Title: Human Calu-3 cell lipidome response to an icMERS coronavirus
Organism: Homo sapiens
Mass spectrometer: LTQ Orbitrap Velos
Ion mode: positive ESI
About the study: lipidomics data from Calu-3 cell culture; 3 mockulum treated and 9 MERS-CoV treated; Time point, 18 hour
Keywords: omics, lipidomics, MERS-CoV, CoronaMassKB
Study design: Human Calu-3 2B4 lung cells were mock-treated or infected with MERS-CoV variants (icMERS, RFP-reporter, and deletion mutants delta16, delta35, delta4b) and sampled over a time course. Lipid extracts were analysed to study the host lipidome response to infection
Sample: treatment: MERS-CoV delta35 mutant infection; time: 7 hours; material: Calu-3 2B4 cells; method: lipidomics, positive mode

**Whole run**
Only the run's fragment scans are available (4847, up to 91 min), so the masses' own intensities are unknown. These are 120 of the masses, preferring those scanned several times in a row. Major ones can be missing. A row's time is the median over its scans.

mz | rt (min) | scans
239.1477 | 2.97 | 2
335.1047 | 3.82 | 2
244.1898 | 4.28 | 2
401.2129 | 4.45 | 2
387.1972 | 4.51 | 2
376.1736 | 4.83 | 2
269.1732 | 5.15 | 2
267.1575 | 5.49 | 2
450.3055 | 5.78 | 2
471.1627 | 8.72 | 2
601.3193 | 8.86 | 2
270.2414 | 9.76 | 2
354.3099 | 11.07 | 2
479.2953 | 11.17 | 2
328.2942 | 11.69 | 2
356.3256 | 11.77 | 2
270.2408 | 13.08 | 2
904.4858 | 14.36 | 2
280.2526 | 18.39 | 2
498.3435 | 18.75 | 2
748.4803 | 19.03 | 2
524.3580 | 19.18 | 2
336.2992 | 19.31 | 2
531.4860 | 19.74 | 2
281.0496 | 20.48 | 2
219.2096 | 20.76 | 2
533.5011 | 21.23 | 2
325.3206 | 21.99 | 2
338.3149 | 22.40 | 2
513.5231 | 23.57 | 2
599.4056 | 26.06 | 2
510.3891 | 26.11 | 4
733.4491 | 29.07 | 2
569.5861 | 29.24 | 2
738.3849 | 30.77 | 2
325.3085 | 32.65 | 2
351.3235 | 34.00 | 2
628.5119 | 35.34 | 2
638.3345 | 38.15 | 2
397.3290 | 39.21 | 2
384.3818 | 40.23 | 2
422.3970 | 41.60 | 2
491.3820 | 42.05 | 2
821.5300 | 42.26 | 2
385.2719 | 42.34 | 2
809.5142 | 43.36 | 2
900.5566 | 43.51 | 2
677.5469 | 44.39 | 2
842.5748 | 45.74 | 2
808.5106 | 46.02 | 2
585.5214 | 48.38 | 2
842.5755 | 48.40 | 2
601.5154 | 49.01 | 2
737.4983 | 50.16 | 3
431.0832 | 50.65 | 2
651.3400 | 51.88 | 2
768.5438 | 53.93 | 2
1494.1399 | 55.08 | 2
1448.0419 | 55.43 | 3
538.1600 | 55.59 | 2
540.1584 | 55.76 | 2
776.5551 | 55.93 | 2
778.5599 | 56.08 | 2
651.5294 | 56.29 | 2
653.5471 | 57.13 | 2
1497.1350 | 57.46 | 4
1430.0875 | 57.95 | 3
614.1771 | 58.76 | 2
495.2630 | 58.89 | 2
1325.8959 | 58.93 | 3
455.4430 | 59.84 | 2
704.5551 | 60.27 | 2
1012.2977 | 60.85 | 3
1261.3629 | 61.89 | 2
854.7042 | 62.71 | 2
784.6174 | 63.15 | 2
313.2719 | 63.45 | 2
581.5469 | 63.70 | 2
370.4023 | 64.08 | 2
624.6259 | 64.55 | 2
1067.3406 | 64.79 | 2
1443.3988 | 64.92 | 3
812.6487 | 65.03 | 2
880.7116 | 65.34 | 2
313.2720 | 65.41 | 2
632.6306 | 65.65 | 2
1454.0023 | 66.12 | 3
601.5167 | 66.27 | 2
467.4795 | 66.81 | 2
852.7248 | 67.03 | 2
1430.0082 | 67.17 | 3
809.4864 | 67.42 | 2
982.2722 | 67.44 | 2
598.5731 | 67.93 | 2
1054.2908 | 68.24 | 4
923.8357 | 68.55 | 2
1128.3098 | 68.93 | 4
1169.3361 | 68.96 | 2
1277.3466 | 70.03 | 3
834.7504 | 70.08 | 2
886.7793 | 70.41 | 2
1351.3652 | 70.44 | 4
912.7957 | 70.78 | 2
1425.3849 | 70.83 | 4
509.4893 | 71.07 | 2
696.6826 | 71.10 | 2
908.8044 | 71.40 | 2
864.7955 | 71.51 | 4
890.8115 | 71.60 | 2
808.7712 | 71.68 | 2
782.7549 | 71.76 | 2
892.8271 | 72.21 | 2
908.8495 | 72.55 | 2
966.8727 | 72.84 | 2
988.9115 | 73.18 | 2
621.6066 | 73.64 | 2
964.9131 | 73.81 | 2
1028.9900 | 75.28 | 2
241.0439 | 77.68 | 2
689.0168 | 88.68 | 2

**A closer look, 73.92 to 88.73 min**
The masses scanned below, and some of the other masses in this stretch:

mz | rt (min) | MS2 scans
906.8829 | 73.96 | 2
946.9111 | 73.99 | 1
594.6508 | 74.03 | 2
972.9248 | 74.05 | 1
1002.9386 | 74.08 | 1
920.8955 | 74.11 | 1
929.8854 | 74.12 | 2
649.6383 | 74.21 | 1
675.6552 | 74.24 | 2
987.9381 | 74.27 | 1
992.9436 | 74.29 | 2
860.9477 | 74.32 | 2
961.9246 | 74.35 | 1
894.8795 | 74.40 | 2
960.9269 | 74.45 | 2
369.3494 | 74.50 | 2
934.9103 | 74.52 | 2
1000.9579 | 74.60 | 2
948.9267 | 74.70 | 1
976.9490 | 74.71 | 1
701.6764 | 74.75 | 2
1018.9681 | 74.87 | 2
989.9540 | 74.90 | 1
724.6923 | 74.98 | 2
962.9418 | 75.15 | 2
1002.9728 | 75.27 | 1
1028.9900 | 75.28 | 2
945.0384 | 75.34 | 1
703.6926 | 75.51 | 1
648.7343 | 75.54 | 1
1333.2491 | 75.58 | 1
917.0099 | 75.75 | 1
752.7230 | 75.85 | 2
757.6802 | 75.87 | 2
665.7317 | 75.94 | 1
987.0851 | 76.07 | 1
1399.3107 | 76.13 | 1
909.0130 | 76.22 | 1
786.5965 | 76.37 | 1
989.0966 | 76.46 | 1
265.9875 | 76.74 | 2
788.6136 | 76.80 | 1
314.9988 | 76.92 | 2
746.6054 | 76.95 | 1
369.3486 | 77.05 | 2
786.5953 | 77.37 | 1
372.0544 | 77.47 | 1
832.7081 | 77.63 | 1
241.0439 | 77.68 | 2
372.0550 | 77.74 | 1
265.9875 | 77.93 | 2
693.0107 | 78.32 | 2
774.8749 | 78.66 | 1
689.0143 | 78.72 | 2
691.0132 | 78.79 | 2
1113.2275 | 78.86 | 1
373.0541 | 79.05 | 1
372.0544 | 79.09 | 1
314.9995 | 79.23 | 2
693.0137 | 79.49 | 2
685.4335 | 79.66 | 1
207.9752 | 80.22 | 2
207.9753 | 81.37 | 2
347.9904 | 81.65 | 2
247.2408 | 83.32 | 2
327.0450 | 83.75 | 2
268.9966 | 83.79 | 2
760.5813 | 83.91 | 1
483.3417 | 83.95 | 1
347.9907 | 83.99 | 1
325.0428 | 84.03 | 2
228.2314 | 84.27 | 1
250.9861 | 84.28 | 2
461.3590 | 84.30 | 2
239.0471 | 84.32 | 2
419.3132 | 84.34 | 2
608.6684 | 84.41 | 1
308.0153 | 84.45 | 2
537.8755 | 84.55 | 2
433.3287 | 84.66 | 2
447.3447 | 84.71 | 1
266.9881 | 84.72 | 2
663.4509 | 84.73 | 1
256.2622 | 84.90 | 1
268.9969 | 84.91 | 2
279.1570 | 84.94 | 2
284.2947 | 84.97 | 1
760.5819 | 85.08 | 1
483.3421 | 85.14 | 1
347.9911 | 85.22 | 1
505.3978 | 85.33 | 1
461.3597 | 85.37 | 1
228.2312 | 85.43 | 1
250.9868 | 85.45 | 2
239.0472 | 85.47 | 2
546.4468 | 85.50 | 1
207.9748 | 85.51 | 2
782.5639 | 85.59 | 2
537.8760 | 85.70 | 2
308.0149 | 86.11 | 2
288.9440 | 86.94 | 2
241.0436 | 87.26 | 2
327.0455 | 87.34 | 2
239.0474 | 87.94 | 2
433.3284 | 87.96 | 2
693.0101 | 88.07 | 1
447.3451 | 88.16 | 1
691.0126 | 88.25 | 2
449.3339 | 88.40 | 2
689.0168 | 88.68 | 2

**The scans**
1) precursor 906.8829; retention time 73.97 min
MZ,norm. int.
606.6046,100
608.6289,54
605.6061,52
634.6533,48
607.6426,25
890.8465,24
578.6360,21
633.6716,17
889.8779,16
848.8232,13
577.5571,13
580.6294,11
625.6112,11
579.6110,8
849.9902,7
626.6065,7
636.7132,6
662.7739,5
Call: Ion formula probably C58H116NO5+. A better scan would help confirm this.

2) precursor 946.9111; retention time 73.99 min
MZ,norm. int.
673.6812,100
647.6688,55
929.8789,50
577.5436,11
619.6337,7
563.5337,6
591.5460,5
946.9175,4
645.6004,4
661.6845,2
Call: Ion formula probably C61H120NO5+. A better scan would help confirm this.

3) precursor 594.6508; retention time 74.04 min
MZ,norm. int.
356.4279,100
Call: Ion formula C40H84NO+; adduct and structure open. A better scan would help confirm this.

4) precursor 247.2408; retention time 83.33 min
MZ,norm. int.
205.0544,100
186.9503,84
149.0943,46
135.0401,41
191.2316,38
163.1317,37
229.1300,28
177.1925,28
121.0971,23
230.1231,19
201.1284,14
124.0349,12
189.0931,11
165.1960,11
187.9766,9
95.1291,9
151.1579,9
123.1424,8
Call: Ion formula C18H31+; adduct and structure open. A better scan would help confirm this. Much of the strong signal is not assigned to this ion.

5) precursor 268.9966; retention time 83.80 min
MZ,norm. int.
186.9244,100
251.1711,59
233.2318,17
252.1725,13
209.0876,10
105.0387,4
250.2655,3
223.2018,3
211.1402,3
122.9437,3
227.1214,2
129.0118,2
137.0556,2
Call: Probably not a sample metabolite as such: salt cluster ion, C6H9O6Na4+. A better scan would help confirm this. (p = 0.95)

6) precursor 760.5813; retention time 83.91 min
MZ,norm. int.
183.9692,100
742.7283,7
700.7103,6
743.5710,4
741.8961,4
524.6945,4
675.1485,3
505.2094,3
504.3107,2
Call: Ion formula C42H83NO8P+; adduct and structure open. A better scan would help confirm this. Much of the strong signal is not assigned to this ion.

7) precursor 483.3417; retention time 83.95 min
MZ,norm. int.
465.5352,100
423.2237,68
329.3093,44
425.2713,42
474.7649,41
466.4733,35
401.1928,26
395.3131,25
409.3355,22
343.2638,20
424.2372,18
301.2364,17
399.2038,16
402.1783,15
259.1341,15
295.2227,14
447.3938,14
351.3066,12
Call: Ion formula probably C29H48NaO4+. Another ion of the same compound would help confirm this.

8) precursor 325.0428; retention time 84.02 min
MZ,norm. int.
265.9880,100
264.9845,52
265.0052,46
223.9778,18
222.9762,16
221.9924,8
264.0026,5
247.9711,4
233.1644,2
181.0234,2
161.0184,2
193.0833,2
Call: Probably not a sample metabolite as such: calcium adduct ion, CaC16H15NO2S+. (p = 0.63)

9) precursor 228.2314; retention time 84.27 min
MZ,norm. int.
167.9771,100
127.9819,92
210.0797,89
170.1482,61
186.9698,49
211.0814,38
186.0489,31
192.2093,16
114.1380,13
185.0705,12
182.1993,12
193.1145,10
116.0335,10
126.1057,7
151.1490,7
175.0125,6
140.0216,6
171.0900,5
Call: Ion formula probably C14H30NO+. A better scan would help confirm this. Much of the strong signal is not assigned to this ion.

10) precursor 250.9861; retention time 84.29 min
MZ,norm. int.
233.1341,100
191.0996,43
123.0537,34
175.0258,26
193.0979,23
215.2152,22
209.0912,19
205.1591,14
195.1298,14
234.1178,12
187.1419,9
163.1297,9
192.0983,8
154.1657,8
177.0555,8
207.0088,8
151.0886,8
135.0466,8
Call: Reads as inorganic or metal-containing ion. A better scan would help confirm this. (p = 0.78)

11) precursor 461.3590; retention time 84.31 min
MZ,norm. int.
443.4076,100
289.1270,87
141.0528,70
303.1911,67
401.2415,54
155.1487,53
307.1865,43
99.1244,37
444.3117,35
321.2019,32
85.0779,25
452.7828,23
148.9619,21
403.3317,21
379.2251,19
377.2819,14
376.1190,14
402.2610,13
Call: Ion formula probably C29H49O4+. A better scan would help confirm this. Much of the strong signal is not assigned to this ion.

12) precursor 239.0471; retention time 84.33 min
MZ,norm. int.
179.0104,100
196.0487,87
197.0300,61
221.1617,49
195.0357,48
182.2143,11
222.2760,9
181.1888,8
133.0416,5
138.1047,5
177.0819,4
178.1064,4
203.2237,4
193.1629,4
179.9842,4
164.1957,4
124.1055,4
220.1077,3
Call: Reads as inorganic or metal-containing ion. A better scan would help confirm this. (p = 0.60)

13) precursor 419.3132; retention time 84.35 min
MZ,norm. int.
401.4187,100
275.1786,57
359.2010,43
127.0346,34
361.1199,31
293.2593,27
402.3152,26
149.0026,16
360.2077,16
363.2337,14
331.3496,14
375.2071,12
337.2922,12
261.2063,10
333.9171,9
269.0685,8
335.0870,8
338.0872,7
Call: Ion formula probably C26H43O4+. A better scan would help confirm this. Much of the strong signal is not assigned to this ion.

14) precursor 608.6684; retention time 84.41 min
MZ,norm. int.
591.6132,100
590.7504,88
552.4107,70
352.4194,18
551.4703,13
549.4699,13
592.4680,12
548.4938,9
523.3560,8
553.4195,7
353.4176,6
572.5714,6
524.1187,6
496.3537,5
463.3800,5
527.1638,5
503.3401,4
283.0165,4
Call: Ion formula probably C41H86NO+. A better scan would help confirm this.

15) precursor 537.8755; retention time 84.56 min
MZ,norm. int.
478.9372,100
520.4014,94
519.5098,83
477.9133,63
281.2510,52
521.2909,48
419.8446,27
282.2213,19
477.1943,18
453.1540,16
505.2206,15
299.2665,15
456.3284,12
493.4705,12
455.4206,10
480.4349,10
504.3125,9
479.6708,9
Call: Reads as inorganic or metal-containing ion. A better scan would help confirm this. (p = 0.78)

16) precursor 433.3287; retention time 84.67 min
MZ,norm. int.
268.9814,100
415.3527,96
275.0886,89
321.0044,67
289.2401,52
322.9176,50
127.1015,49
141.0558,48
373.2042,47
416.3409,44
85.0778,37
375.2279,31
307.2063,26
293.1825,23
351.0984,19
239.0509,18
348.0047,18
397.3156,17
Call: Ion formula probably C27H45O4+. A better scan would help confirm this. Much of the strong signal is not assigned to this ion.

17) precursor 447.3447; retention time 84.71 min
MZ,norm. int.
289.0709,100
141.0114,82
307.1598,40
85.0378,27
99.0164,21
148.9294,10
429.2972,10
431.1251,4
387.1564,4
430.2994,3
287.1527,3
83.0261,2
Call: Ion formula probably C28H47O4+. A better scan would help confirm this. Much of the strong signal is not assigned to this ion.

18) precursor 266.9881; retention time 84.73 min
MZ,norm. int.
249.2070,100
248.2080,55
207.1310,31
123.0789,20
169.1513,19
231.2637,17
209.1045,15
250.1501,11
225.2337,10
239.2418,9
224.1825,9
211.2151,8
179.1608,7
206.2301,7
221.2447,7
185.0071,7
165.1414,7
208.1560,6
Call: Reads as inorganic or metal-containing ion. A better scan would help confirm this. (p = 0.78)

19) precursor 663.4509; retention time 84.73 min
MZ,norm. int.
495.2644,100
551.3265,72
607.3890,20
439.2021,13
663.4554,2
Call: Tentatively Tris(2,4-di-tert-butylphenyl)phosphate, CC(C)(C)c1ccc(OP(=O)(Oc2ccc(C(C)(C)C)cc2C(C)(C)C)Oc2ccc(C(C)(C)C)cc2C(C)(C)C)c(C(C)(C)C)c1 (C42H63O4P, [M+H]+). (p = 0.54). Likely class: Organic phosphoric acids and derivatives.
Structure candidates for C42H63O4P [M+H]+, most likely first: Tris(2,4-di-tert-butylphenyl)phosphate, CC(C)(C)c1ccc(OP(=O)(Oc2ccc(C(C)(C)C)cc2C(C)(C)C)Oc2ccc(C(C)(C)C)cc2C(C)(C)C)c(C(C)(C)C)c1 54%; tris(3,5-ditert-butylphenyl) phosphate, CC(C)(C)c1cc(OP(=O)(Oc2cc(C(C)(C)C)cc(C(C)(C)C)c2)Oc2cc(C(C)(C)C)cc(C(C)(C)C)c2)cc(C(C)(C)C)c1 4%; other 42%
Peak formulas, by exact mass: 663.4554: precursor; 607.3890: C38H56O4P+ (loss of C4H8); 551.3265: C34H48O4P+ (loss of C8H16); 495.2644: C30H40O4P+ (loss of C12H24); 439.2021: C26H32O4P+

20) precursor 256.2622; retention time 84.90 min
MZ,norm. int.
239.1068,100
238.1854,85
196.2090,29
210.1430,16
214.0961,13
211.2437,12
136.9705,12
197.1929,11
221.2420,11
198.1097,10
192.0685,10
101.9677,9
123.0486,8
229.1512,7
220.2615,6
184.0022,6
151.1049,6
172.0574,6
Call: Ion formula probably C16H34NO+. A better scan would help confirm this. Much of the strong signal is not assigned to this ion.

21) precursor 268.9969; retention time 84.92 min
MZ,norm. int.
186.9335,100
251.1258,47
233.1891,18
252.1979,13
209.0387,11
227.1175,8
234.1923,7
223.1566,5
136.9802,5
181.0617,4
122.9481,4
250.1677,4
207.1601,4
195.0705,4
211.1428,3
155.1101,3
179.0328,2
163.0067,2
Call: Probably not a sample metabolite as such: salt cluster ion, C6H9O6Na4+. A better scan would help confirm this. (p = 0.95)

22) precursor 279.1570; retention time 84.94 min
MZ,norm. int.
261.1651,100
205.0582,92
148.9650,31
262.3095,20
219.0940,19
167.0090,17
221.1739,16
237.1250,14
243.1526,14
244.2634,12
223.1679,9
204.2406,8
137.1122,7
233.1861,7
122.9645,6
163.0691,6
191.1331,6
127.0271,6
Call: Ion formula C16H23O4+; adduct and structure open. A better scan would help confirm this. Much of the strong signal is not assigned to this ion.

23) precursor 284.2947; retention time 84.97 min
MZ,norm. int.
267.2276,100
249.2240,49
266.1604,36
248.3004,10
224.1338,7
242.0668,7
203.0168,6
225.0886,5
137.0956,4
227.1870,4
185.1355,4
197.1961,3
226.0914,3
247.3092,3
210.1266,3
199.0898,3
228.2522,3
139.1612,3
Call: Ion formula probably C18H38NO+. A better scan would help confirm this. Much of the strong signal is not assigned to this ion.

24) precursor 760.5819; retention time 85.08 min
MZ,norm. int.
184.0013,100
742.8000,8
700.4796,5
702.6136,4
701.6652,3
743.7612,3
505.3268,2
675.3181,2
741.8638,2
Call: A weak lead: PC 34:1, C42H83NO8P, [M]+. A better scan would help confirm this. (p = 0.52).
Peak formulas, by exact mass: 184.0013: C3H7NO6P+

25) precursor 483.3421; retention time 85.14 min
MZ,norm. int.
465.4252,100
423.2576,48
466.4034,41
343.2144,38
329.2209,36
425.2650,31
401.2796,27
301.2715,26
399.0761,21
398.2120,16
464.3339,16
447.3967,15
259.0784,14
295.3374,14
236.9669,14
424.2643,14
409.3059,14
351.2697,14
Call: Ion formula probably C29H48NaO4+. Another ion of the same compound would help confirm this.

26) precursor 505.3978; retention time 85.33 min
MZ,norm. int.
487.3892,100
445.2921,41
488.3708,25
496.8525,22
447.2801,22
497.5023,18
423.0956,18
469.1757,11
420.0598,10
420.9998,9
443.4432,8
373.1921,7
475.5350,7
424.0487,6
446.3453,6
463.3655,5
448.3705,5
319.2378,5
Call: Ion formula C30H53N2O4+; adduct and structure open.

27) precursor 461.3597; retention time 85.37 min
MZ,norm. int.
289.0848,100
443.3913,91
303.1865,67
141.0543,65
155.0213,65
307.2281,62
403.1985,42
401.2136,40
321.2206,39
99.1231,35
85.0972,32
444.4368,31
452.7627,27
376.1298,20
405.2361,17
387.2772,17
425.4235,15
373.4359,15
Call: Ion formula probably C29H49O4+. A better scan would help confirm this. Much of the strong signal is not assigned to this ion.

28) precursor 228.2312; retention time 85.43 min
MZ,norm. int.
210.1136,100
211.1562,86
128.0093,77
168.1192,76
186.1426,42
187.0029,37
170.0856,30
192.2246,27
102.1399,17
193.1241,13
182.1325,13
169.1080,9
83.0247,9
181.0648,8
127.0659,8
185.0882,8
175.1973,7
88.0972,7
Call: Ion formula probably C14H30NO+. A better scan would help confirm this. Much of the strong signal is not assigned to this ion.

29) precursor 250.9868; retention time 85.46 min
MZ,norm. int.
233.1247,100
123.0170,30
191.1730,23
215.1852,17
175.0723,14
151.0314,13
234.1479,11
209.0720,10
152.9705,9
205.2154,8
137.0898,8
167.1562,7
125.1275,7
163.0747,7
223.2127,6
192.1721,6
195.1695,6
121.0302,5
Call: Reads as inorganic or metal-containing ion. A better scan would help confirm this. (p = 0.78)

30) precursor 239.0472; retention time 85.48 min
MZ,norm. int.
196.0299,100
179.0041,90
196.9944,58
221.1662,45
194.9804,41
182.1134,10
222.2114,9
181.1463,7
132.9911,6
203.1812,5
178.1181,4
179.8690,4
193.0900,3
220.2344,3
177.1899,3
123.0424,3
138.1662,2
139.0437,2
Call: Reads as inorganic or metal-containing ion. A better scan would help confirm this. (p = 0.78)

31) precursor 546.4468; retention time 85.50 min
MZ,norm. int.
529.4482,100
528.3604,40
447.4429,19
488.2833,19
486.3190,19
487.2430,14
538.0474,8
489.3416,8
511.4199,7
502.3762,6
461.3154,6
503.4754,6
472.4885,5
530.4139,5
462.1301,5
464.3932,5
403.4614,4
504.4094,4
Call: Ion formula probably C34H60NO4+. A better scan would help confirm this. (p = 0.59).
Peak formulas, by exact mass: 529.4482: C34H59NO3+•

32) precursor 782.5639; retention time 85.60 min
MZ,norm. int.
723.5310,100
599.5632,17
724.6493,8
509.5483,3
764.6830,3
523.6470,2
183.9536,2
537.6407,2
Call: [M+Na]+ of PC 34:1, C42H82NO8P. A better scan would help confirm this. (p = 0.90)

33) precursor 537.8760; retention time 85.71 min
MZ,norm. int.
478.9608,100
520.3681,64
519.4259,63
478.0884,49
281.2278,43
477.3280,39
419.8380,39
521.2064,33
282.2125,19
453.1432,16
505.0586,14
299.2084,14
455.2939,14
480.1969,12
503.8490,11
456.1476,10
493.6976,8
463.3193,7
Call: Reads as inorganic or metal-containing ion. A better scan would help confirm this. (p = 0.78)

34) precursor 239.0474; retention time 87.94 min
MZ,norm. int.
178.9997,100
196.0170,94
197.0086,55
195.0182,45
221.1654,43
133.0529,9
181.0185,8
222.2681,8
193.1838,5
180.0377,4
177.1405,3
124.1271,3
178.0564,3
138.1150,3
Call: Reads as inorganic or metal-containing ion. A better scan would help confirm this. (p = 0.74)

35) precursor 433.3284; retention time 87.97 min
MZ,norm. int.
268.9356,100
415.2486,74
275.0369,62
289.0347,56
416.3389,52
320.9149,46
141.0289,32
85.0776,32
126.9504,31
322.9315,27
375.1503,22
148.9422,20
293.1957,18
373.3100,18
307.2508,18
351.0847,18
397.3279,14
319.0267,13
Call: Ion formula probably C27H45O4+. A better scan would help confirm this. Much of the strong signal is not assigned to this ion.

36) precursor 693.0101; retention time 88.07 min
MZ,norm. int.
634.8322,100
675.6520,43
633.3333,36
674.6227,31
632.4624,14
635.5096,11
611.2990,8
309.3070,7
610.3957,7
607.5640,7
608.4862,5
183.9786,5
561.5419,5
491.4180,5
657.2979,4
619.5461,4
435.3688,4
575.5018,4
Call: Reads as inorganic or metal-containing ion. A better scan would help confirm this. (p = 0.76)

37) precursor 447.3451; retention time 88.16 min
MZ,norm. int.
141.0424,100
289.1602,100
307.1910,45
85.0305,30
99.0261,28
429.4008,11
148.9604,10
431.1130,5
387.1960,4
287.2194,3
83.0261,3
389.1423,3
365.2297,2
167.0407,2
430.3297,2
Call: Ion formula probably C28H47O4+. A better scan would help confirm this. Much of the strong signal is not assigned to this ion.

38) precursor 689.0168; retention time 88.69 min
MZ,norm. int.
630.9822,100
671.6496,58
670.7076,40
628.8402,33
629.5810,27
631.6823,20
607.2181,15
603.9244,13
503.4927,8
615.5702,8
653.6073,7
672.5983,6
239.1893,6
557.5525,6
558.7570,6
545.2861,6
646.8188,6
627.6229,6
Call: Reads as inorganic or metal-containing ion. (p = 0.65)

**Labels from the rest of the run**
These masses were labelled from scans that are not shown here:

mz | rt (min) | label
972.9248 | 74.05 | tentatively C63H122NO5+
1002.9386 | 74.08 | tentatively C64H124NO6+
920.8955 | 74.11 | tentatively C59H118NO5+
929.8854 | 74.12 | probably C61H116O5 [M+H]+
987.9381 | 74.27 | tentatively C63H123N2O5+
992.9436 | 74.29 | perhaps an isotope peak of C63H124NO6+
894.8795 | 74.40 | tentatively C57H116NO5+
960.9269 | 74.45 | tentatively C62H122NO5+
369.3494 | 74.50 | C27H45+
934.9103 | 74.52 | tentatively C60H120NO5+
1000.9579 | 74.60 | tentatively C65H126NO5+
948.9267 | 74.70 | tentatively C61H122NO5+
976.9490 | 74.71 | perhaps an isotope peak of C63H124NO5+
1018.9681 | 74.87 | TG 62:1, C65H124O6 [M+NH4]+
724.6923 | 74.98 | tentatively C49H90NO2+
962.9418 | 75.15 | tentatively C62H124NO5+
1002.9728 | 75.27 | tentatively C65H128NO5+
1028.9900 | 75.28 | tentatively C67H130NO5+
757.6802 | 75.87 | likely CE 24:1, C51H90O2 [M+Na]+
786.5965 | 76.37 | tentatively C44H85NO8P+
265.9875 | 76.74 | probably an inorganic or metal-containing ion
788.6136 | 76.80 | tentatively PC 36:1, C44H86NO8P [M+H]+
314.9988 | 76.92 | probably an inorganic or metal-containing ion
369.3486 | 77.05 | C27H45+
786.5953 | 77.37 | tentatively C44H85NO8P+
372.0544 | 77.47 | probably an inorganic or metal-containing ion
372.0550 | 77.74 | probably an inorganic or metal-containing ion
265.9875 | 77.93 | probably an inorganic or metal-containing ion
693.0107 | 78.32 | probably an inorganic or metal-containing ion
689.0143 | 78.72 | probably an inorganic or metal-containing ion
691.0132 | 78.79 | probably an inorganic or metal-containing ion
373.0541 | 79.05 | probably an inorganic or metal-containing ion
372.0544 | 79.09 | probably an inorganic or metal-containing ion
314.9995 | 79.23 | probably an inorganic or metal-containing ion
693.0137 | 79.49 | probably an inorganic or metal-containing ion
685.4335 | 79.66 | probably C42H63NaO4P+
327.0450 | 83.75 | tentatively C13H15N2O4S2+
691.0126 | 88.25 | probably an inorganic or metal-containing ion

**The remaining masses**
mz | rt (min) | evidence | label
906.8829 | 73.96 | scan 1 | tentatively C58H116NO5+
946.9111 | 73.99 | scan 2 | tentatively C61H120NO5+
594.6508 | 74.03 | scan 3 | probably C40H84NO+
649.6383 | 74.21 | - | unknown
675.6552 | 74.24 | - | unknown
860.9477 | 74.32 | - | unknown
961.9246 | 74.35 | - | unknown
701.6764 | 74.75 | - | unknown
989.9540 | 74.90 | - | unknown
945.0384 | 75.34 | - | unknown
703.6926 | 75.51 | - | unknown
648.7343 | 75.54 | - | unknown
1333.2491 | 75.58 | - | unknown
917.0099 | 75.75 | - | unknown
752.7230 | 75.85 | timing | probably [M+NH4]+ of the molecule that gives 757.6802 (likely CE 24:1)
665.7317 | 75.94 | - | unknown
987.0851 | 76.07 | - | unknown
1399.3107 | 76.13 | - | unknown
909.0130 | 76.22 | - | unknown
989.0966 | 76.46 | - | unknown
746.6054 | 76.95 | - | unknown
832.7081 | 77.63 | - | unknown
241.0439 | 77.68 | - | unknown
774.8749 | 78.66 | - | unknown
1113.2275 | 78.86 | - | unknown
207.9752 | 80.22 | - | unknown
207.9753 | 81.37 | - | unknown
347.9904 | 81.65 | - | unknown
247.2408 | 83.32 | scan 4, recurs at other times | probably C18H31+ (the spectrum may be mixed) (perhaps background, or a peak's tail)
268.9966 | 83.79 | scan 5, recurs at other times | probably a salt cluster ion (perhaps background, or a peak's tail)
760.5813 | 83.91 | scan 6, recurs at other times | probably C42H83NO8P+ (the spectrum may be mixed) (perhaps background, or a peak's tail)
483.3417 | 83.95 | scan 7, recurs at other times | tentatively C29H48NaO4+ (perhaps background, or a peak's tail)
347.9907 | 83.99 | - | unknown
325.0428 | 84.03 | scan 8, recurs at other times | probably a calcium adduct ion (perhaps background, or a peak's tail)
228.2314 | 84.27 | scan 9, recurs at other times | tentatively C14H30NO+ (the spectrum may be mixed) (perhaps background, or a peak's tail)
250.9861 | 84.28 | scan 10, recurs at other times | probably an inorganic or metal-containing ion (perhaps background, or a peak's tail)
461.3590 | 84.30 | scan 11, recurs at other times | tentatively C29H49O4+ (the spectrum may be mixed) (perhaps background, or a peak's tail)
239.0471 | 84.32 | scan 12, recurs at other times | probably an inorganic or metal-containing ion (perhaps background, or a peak's tail)
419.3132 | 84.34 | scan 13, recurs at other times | tentatively C26H43O4+ (the spectrum may be mixed) (perhaps background, or a peak's tail)
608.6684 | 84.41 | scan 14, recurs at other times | tentatively C41H86NO+ (perhaps background, or a peak's tail)
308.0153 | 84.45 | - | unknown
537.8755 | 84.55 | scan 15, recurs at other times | probably an inorganic or metal-containing ion (perhaps background, or a peak's tail)
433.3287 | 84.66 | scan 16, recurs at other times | tentatively C27H45O4+ (the spectrum may be mixed) (perhaps background, or a peak's tail)
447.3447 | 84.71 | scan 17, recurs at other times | tentatively C28H47O4+ (the spectrum may be mixed) (perhaps background, or a peak's tail)
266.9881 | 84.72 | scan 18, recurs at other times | probably an inorganic or metal-containing ion (perhaps background, or a peak's tail)
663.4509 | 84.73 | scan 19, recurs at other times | tentatively Tris(2,4-di-tert-butylphenyl)phosphate, C42H63O4P [M+H]+, usually a lab contaminant (perhaps background, or a peak's tail)
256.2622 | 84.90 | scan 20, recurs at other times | tentatively C16H34NO+ (the spectrum may be mixed) (perhaps background, or a peak's tail)
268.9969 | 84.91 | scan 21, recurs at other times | probably a salt cluster ion (perhaps background, or a peak's tail)
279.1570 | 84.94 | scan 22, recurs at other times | probably C16H23O4+ (the spectrum may be mixed) (perhaps background, or a peak's tail)
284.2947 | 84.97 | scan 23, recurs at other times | tentatively C18H38NO+ (the spectrum may be mixed) (perhaps background, or a peak's tail)
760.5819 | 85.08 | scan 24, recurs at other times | tentatively PC 34:1, C42H83NO8P [M]+ (perhaps background, or a peak's tail)
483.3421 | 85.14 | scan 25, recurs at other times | tentatively C29H48NaO4+ (perhaps background, or a peak's tail)
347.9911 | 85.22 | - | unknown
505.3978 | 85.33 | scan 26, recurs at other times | probably C30H53N2O4+ (perhaps background, or a peak's tail)
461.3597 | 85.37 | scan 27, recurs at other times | tentatively C29H49O4+ (the spectrum may be mixed) (perhaps background, or a peak's tail)
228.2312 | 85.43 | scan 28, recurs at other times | tentatively C14H30NO+ (the spectrum may be mixed) (perhaps background, or a peak's tail)
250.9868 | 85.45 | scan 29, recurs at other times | probably an inorganic or metal-containing ion (perhaps background, or a peak's tail)
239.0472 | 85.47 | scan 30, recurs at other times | probably an inorganic or metal-containing ion (perhaps background, or a peak's tail)
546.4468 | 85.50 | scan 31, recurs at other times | tentatively C34H60NO4+ (perhaps background, or a peak's tail)
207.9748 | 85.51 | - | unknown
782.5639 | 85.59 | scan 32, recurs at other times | likely PC 34:1, C42H82NO8P [M+Na]+ (perhaps background, or a peak's tail)
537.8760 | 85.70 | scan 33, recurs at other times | probably an inorganic or metal-containing ion (perhaps background, or a peak's tail)
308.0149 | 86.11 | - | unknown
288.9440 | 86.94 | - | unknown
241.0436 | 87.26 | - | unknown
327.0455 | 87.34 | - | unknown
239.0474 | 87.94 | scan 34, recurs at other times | probably an inorganic or metal-containing ion (perhaps background, or a peak's tail)
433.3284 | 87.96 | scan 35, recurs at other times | tentatively C27H45O4+ (the spectrum may be mixed) (perhaps background, or a peak's tail)
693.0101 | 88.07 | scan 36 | probably an inorganic or metal-containing ion
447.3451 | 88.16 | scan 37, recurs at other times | tentatively C28H47O4+ (the spectrum may be mixed) (perhaps background, or a peak's tail)
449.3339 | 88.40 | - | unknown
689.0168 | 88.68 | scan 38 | probably an inorganic or metal-containing ion

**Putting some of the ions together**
- At 75.87 min, 2 masses probably come from one molecule, likely CE 24:1 (C51H90O2): 757.6802 [M+Na]+ and 752.7230 [M+NH4]+.